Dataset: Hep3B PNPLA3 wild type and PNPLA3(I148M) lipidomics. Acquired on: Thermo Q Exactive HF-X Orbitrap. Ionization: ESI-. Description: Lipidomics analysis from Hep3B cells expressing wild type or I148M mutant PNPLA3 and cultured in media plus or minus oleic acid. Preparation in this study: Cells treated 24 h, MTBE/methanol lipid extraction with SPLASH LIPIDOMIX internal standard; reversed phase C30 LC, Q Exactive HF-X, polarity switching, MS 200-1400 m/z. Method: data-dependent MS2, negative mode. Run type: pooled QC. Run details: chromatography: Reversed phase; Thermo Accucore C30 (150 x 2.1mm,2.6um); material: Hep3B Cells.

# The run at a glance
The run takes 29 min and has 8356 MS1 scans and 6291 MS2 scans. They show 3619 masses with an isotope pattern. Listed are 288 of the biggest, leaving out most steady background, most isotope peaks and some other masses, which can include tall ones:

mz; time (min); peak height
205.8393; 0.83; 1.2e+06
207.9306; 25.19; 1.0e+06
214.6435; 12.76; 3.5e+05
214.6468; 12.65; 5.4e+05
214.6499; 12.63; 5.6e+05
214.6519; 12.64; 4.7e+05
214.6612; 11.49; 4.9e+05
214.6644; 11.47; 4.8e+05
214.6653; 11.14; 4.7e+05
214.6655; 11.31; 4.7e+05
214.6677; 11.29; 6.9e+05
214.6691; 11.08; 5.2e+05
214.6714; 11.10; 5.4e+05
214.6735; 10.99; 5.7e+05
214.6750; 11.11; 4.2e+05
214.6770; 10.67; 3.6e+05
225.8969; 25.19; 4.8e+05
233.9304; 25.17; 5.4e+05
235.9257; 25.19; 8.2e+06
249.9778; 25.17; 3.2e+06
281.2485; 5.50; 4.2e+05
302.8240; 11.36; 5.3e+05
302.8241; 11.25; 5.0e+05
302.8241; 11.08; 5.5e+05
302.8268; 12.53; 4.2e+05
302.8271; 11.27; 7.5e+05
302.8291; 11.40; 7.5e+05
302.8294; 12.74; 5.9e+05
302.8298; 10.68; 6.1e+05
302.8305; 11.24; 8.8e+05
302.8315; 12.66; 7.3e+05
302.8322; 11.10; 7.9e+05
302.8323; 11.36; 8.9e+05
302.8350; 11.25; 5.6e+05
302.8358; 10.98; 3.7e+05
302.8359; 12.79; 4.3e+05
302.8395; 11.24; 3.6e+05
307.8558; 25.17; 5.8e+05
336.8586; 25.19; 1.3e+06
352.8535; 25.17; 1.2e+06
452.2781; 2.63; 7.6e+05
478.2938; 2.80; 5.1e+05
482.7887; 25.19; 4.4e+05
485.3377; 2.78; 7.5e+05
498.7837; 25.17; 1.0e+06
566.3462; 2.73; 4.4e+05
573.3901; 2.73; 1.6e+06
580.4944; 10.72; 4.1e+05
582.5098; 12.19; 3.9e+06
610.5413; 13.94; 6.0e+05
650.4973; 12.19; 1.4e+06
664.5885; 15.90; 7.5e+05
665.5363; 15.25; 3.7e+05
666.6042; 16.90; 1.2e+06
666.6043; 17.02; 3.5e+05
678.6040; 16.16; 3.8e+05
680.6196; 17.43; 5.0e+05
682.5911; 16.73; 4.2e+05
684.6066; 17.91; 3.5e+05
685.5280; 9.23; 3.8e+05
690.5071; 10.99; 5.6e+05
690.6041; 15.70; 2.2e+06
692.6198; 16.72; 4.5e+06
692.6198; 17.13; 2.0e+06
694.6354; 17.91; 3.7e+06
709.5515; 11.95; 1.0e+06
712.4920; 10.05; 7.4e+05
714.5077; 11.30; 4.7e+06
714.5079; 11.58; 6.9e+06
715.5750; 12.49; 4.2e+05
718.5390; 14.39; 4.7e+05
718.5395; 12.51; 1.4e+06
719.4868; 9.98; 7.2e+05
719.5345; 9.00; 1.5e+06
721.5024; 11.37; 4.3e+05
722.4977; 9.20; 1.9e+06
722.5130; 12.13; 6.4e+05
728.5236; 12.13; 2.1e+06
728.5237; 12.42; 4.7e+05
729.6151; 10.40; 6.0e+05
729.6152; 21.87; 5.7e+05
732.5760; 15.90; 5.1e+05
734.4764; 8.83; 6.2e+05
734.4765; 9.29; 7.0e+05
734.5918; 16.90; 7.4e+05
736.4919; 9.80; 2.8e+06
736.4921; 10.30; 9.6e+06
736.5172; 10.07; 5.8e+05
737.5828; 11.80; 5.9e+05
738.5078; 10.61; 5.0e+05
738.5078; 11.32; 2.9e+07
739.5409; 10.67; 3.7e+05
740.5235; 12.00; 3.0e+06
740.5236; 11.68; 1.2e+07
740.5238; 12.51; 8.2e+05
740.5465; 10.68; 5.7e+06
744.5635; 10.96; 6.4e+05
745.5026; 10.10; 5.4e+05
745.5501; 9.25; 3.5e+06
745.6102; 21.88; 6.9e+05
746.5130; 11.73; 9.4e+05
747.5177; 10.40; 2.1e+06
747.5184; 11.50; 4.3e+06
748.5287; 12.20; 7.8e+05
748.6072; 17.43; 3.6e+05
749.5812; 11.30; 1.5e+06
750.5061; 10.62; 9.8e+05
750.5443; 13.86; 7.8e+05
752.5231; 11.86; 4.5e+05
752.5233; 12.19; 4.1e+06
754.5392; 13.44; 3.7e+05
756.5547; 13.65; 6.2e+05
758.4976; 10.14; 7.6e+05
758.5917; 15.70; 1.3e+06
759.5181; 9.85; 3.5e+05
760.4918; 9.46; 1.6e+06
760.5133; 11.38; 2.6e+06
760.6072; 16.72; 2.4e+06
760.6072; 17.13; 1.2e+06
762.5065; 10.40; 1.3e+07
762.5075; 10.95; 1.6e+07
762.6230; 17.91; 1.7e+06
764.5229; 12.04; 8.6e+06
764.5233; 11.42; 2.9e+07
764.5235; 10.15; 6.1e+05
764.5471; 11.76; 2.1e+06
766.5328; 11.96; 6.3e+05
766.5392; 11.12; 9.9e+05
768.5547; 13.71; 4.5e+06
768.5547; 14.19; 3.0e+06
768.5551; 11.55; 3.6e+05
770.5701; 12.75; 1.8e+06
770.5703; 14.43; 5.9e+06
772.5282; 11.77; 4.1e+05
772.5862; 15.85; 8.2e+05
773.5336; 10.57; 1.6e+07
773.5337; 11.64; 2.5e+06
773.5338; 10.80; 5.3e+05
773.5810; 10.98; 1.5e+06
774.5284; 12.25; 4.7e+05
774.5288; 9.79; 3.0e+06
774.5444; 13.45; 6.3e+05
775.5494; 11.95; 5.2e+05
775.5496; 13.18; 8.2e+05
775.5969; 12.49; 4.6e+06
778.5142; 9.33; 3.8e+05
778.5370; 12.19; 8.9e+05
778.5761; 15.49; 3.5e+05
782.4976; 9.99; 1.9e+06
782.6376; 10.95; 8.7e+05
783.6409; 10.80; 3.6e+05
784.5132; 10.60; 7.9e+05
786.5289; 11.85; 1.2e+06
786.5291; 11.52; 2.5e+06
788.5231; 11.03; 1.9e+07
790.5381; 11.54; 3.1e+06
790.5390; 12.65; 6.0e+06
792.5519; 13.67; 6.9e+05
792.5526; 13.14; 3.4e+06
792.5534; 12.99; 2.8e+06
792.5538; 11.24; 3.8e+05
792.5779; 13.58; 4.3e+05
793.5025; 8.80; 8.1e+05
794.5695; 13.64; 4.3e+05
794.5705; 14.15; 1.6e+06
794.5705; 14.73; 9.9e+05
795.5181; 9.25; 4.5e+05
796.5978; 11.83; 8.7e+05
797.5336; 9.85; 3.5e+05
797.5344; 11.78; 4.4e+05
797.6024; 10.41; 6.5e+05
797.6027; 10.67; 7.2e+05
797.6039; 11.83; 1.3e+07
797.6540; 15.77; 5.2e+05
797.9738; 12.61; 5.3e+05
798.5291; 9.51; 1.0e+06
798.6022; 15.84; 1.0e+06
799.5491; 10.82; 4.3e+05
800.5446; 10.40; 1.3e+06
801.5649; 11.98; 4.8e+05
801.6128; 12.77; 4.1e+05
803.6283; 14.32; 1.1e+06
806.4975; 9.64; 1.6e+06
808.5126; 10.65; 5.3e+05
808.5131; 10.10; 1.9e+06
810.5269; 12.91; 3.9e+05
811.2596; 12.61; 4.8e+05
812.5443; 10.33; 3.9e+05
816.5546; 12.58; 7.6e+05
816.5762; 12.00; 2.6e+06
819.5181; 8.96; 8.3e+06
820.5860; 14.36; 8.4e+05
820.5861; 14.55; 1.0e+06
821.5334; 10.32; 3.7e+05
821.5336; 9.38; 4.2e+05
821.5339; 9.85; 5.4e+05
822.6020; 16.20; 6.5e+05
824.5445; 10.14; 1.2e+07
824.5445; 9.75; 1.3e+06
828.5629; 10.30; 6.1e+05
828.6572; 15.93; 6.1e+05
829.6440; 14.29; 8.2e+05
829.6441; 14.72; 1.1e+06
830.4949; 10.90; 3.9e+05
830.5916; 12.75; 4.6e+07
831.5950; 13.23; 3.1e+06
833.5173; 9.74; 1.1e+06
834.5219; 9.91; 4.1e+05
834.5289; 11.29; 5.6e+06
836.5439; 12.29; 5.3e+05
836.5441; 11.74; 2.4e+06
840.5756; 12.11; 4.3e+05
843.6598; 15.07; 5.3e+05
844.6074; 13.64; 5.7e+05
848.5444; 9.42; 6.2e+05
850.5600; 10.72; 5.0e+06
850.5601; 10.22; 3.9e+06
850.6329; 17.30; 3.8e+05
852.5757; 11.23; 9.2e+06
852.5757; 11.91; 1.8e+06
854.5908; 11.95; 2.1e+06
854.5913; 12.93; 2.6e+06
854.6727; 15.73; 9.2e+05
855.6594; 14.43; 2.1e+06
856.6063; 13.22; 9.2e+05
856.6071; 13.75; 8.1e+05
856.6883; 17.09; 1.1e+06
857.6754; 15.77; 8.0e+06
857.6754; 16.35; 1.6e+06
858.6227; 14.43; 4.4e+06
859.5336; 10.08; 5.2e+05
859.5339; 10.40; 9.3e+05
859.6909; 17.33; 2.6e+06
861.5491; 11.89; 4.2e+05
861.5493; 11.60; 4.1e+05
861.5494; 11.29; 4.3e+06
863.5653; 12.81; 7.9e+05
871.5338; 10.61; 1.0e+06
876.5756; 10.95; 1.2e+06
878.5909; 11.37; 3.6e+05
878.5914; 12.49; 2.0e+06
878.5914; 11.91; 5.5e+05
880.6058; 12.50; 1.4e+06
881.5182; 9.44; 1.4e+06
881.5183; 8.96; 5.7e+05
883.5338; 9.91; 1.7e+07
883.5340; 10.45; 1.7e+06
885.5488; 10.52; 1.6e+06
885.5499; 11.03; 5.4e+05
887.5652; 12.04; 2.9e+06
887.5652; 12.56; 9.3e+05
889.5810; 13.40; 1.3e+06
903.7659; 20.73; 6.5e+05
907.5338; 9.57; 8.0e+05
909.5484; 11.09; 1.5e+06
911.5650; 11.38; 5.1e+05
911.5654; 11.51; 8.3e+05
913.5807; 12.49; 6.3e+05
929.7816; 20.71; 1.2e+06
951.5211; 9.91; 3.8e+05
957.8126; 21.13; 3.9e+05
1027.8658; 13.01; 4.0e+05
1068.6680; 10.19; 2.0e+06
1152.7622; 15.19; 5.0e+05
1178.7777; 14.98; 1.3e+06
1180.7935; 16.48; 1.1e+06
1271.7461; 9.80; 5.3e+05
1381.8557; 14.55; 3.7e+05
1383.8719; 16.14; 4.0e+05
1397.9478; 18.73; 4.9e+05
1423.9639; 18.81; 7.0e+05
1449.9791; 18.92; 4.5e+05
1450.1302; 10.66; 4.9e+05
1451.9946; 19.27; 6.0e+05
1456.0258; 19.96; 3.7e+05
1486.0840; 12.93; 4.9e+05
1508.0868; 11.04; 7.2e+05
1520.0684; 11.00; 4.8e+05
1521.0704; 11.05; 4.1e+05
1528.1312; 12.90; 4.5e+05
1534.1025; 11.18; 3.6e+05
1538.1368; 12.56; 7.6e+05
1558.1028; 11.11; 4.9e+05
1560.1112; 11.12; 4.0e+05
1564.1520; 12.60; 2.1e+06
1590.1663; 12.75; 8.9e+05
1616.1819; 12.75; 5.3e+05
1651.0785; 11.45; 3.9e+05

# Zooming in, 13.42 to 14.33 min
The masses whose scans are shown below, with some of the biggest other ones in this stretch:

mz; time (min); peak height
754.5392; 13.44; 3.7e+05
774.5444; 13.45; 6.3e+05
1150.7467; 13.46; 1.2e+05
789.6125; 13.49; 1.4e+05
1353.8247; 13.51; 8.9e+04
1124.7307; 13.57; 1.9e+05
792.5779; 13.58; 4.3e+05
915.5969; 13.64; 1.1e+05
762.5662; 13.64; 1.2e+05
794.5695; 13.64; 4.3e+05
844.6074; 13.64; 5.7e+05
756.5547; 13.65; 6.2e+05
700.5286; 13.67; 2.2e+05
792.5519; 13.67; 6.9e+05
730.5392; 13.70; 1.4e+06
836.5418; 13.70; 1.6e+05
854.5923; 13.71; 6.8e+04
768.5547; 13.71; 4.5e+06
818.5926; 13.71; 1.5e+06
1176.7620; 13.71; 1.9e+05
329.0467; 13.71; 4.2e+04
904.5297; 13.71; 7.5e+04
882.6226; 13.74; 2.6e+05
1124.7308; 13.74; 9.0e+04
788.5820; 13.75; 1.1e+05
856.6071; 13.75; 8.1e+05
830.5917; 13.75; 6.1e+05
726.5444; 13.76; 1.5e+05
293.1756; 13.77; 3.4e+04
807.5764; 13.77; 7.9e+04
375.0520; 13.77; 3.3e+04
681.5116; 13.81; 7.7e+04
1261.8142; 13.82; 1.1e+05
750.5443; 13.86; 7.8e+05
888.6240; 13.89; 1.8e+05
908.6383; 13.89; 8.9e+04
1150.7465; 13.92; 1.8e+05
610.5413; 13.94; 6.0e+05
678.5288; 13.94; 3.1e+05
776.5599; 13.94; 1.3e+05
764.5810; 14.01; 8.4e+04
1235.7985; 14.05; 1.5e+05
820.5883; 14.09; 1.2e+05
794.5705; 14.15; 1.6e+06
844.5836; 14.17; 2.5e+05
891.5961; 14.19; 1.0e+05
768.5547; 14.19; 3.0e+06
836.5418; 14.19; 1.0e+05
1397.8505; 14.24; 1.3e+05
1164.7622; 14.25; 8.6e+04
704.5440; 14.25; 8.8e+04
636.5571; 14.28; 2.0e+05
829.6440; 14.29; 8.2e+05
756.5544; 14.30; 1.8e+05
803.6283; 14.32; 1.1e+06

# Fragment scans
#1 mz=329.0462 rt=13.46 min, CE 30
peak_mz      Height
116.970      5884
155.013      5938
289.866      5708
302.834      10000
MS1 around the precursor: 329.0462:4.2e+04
Likely inorganic or metal-containing ion.

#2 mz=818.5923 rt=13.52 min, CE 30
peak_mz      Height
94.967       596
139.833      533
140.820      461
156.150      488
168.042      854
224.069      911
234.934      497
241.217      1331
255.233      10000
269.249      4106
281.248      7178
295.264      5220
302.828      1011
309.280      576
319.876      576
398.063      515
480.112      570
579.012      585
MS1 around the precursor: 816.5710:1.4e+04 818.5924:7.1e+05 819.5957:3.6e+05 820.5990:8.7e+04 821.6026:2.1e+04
Tentatively the lipid PC 35:1 (C43H84NO8P, [M+HCOO]-).
Annotated peaks: 309.280 C20H37O2- | 295.264 C19H35O2- | 281.248 C18H33O2- | 269.249 C17H33O2- | 255.233 C16H31O2- | 241.217 C15H29O2- | 224.069 C7H15NO5P- | 168.042 C4H11NO4P-

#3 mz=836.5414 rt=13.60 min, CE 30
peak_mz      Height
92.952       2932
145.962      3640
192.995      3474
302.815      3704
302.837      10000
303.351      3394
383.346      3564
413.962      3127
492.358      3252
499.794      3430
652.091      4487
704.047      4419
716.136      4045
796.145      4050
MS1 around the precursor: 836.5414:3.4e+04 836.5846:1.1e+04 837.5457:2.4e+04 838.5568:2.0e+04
The ion is C44H80NNaO10P-. Another ion of the same compound would help confirm this. Some main peaks are unassigned, so the spectrum may be mixed.

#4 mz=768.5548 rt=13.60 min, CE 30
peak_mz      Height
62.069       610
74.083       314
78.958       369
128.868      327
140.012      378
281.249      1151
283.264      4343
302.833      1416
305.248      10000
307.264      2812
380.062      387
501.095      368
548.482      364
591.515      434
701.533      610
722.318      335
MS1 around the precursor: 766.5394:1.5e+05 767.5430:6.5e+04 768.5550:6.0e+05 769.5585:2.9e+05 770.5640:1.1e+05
Fragments are those of a phosphatidylethanolamine. Mass fits PE 18:0_20:3, C43H80NO8P, as [M-H]-. Double-bond positions are not determined.
Annotated peaks: 591.515 C41H67O2- | 307.264 C20H35O2- | 305.248 C20H33O2- | 283.264 C18H35O2- | 281.249 C18H33O2-

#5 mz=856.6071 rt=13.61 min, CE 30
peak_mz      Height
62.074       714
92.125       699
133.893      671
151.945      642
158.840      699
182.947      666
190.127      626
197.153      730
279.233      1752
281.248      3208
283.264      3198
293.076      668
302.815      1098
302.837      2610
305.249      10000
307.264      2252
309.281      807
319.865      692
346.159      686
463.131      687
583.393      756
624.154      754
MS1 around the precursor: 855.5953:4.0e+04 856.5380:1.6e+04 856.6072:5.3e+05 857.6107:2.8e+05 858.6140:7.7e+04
Ion C47H87NO10P-, likely [M+HCOO]- of C46H86NO8P; structure open.
Annotated peaks: 346.159 C26H20N- | 307.264 C20H35O2- | 305.249 C20H33O2- | 283.264 C18H35O2- | 281.248 C18H33O2- | 279.233 C18H31O2-

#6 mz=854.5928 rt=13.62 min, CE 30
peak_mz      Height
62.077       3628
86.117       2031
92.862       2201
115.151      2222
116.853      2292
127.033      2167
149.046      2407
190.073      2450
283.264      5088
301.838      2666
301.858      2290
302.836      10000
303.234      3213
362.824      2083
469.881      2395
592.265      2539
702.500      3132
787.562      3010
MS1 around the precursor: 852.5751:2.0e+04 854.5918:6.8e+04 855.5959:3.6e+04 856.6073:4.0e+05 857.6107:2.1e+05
Best ion formula, uncertain: C47H85NO10P-. This scan alone may not settle the call. Some main peaks are unassigned, so the spectrum may be mixed.

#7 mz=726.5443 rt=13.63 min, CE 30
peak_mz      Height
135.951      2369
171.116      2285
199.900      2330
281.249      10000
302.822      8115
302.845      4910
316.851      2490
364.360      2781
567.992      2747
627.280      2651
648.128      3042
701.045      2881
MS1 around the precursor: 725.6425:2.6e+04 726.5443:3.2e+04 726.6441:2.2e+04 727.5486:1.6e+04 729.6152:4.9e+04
Ion C41H77NO7P-, likely [M-H]- of C41H78NO7P; structure open. Some main peaks are unassigned, so the spectrum may be mixed.

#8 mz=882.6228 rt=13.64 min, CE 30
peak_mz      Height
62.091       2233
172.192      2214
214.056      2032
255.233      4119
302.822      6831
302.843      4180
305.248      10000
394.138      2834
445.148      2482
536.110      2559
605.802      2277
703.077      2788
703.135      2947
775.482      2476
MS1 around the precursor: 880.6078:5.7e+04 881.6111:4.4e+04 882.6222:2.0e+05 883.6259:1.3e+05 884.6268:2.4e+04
Best ion formula, uncertain: C49H89NO10P-. Some main peaks are unassigned, so the spectrum may be mixed.

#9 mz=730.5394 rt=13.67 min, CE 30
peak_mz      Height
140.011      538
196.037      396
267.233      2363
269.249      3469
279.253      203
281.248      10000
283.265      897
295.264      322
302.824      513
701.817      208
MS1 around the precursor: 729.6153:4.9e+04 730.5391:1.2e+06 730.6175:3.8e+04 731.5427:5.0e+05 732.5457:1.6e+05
Fragments are those of a phosphatidylethanolamine. Mass fits PE 17:0_18:1, C40H78NO8P, as [M-H]-.
Annotated peaks: 283.265 C18H35O2- | 281.248 C18H33O2- | 269.249 C17H33O2- | 267.233 C17H31O2- | 140.011 C2H7NO4P-

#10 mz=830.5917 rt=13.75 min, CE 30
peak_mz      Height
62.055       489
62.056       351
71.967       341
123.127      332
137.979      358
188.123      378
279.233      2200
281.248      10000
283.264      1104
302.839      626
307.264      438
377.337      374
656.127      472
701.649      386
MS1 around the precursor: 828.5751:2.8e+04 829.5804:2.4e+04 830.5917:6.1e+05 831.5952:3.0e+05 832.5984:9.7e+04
Likely the lipid PC 36:2 (C44H84NO8P, [M+HCOO]-). This scan alone may not settle the call.
Annotated peaks: 307.264 C20H35O2- | 283.264 C18H35O2- | 281.248 C18H33O2- | 279.233 C18H31O2-

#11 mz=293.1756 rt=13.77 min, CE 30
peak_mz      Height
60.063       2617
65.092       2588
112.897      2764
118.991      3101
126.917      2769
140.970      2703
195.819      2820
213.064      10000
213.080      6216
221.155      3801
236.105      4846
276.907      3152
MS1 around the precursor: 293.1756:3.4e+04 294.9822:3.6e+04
Best ion formula, uncertain: C17H25O4-. Some main peaks are unassigned, so the spectrum may be mixed.

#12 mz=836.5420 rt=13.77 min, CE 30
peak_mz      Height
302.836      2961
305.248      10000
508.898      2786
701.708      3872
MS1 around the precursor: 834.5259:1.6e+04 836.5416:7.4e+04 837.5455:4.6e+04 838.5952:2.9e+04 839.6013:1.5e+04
Comes out with scan 4, and the two masses fit one molecule, C43H80NO8P, as [M-H]- there and [M-H+HCOONa]- here. [M-H+HCOONa]- of PE 38:3, C43H80NO8P. Another ion of the same compound would help confirm this.
Annotated peaks: 305.248 C20H33O2-

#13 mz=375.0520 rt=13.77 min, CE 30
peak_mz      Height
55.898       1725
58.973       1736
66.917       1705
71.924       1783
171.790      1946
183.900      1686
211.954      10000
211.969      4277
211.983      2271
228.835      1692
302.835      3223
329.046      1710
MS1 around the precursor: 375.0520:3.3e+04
Likely inorganic or metal-containing ion.

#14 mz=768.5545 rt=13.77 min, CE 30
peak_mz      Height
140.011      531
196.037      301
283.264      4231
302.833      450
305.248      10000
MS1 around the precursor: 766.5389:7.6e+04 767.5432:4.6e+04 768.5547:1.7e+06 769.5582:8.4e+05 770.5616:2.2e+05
Level 3: PE 18:0_20:3 | C43H80NO8P | [M-H]-. Chain lengths come from the fragments; sn-positions and double-bond positions are open.
Annotated peaks: 305.248 C20H33O2- | 283.264 C18H35O2-

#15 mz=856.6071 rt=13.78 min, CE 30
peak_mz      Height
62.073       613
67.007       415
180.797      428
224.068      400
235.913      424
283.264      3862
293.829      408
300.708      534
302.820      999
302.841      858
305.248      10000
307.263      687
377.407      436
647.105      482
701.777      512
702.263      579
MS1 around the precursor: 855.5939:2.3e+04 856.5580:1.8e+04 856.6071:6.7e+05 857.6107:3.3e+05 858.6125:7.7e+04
Likely the lipid PC 38:3 (C46H86NO8P, [M+HCOO]-). This scan alone may not settle the call.
Annotated peaks: 305.248 C20H33O2- | 283.264 C18H35O2-

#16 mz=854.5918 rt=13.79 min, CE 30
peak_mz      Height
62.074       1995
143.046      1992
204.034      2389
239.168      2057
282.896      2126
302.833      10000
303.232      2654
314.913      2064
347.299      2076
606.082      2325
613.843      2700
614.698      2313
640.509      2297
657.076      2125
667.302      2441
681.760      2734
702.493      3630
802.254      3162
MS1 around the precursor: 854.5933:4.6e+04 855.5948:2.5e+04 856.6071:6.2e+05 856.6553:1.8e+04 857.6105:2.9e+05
Best ion formula, uncertain: C47H85NO10P-. Some main peaks are unassigned, so the spectrum may be mixed.

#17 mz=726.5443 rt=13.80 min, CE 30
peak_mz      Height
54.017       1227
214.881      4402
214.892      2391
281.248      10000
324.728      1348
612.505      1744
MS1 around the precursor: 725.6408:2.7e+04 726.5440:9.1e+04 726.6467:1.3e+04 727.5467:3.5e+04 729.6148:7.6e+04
Ion C41H77NO7P-, likely [M-H]- of C41H78NO7P; structure open.
Annotated peaks: 281.248 C18H33O2-

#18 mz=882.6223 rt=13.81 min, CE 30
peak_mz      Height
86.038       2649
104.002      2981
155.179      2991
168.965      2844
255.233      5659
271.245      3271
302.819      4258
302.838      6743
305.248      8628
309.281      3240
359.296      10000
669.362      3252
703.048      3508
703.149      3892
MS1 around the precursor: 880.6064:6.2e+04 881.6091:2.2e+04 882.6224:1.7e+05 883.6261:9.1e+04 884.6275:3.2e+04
Likely the lipid PC 40:4 (C48H88NO8P, [M+HCOO]-).

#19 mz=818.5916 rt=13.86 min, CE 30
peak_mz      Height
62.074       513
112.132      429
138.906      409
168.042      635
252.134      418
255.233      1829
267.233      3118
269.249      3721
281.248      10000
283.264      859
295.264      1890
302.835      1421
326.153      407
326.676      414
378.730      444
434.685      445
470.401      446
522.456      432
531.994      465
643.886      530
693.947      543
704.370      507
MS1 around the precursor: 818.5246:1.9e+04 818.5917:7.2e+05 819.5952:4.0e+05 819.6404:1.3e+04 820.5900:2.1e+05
Tentatively the lipid PC 35:1 (C43H84NO8P, [M+HCOO]-).
Annotated peaks: 326.153 C16H25NO4P- | 295.264 C19H35O2- | 283.264 C18H35O2- | 281.248 C18H33O2- | 269.249 C17H33O2- | 267.233 C17H31O2- | 255.233 C16H31O2- | 168.042 C4H11NO4P-

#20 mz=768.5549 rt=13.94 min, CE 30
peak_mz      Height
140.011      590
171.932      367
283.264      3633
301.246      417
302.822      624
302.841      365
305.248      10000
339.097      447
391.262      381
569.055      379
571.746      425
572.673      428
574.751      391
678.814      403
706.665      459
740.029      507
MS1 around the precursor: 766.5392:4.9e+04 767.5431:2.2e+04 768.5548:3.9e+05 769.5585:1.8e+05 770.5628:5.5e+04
PE 18:0_20:3, C43H80NO8P, [M-H]-; phosphatidylethanolamine by its class-specific fragments. Chain lengths come from the fragments; sn-positions and double-bond positions are open.
Annotated peaks: 305.248 C20H33O2- | 283.264 C18H35O2-

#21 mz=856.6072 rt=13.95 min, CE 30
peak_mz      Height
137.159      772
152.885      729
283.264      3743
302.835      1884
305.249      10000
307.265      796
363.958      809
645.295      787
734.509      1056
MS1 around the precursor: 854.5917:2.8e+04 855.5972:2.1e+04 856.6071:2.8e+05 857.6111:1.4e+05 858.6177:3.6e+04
[M+HCOO]- of PC 38:3, C46H86NO8P.
Annotated peaks: 305.249 C20H33O2- | 283.264 C18H35O2-

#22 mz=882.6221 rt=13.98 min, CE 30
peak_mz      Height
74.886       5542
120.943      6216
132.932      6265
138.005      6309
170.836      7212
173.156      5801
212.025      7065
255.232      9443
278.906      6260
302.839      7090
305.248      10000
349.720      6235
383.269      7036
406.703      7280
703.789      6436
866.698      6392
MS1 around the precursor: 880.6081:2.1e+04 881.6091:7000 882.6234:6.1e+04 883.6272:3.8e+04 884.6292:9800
Best ion formula, uncertain: C49H89NO10P-. This scan alone may not settle the call. Some main peaks are unassigned, so the spectrum may be mixed.

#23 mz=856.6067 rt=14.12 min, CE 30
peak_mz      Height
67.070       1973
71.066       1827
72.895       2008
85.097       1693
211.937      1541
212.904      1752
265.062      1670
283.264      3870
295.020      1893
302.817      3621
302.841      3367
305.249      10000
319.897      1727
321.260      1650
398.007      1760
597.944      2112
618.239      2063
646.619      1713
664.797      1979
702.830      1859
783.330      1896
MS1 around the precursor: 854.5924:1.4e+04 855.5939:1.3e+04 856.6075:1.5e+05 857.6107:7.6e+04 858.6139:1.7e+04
Ion C47H87NO10P-, likely [M+HCOO]- of C46H86NO8P; structure open. Some main peaks are unassigned, so the spectrum may be mixed.

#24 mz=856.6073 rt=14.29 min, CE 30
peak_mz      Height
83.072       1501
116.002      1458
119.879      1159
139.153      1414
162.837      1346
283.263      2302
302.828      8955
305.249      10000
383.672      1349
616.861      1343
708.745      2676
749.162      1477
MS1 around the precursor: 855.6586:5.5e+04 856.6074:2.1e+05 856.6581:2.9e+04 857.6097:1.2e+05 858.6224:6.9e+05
Likely the lipid PC 38:3 (C46H86NO8P, [M+HCOO]-). Some main peaks are unassigned, so the spectrum may be mixed.

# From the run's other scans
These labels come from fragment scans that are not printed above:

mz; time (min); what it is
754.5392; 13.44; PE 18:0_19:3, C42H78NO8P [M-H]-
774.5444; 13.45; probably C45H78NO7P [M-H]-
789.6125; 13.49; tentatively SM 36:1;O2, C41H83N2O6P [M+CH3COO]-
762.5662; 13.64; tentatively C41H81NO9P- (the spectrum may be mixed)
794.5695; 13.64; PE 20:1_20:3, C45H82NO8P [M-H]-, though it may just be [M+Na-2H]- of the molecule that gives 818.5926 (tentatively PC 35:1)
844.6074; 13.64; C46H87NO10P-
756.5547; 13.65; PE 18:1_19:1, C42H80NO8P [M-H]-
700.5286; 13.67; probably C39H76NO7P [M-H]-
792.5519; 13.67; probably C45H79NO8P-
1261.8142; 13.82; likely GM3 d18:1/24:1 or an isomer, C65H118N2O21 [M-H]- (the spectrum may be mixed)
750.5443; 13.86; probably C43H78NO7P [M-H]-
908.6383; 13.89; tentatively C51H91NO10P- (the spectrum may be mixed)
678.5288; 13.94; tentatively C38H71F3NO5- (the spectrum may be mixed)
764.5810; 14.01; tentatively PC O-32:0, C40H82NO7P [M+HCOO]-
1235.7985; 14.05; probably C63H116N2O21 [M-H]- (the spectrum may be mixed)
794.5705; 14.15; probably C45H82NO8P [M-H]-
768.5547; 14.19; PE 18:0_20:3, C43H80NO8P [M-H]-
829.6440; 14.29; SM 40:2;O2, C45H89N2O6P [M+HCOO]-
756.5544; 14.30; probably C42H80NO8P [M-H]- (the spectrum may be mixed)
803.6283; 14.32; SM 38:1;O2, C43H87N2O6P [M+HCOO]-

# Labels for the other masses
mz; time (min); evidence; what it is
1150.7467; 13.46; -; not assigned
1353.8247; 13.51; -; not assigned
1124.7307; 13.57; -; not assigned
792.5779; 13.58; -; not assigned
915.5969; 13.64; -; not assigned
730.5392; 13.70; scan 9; PE 17:0_18:1, C40H78NO8P [M-H]-
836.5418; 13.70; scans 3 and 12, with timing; probably [M-H+HCOONa]- of the molecule that gives 768.5547 (PE 18:0_20:3)
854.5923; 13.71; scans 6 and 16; tentatively C47H85NO10P- (the spectrum may be mixed)
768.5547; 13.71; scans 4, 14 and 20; PE 18:0_20:3, C43H80NO8P [M-H]-
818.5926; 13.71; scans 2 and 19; tentatively PC 35:1, C43H84NO8P [M+HCOO]-
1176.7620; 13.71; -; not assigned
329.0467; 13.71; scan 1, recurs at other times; probably an inorganic or metal-containing ion (perhaps background, or a peak's tail)
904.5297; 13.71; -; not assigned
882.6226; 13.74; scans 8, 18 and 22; likely PC 40:4, C48H88NO8P [M+HCOO]-
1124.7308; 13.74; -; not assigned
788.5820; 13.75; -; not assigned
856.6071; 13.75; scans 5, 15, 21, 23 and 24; likely PC 38:3, C46H86NO8P [M+HCOO]-
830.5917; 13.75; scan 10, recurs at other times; likely PC 36:2, C44H84NO8P [M+HCOO]- (perhaps background, or a peak's tail)
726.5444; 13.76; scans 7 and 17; probably C41H78NO7P [M-H]- (the spectrum may be mixed)
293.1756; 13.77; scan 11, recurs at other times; tentatively C17H25O4- (the spectrum may be mixed) (perhaps background, or a peak's tail)
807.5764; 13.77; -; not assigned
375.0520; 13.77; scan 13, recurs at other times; probably an inorganic or metal-containing ion (perhaps background, or a peak's tail)
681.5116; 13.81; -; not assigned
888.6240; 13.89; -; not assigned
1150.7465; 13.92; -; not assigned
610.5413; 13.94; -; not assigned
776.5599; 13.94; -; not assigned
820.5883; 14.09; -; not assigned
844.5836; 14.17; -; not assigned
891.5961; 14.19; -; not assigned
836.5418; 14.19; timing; probably [M-H+HCOONa]- of the molecule that gives 768.5547 (PE 18:0_20:3)
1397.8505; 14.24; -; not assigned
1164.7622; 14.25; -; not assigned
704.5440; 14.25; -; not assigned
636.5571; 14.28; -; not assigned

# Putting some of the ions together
- At 13.71 min, 2 masses probably come from one molecule, PE 18:0_20:3 (C43H80NO8P): 768.5547 [M-H]- and 836.5418 [M-H+HCOONa]-.
- At 14.19 min, 2 masses probably come from one molecule, PE 18:0_20:3 (C43H80NO8P): 768.5547 [M-H]- and 836.5418 [M-H+HCOONa]-.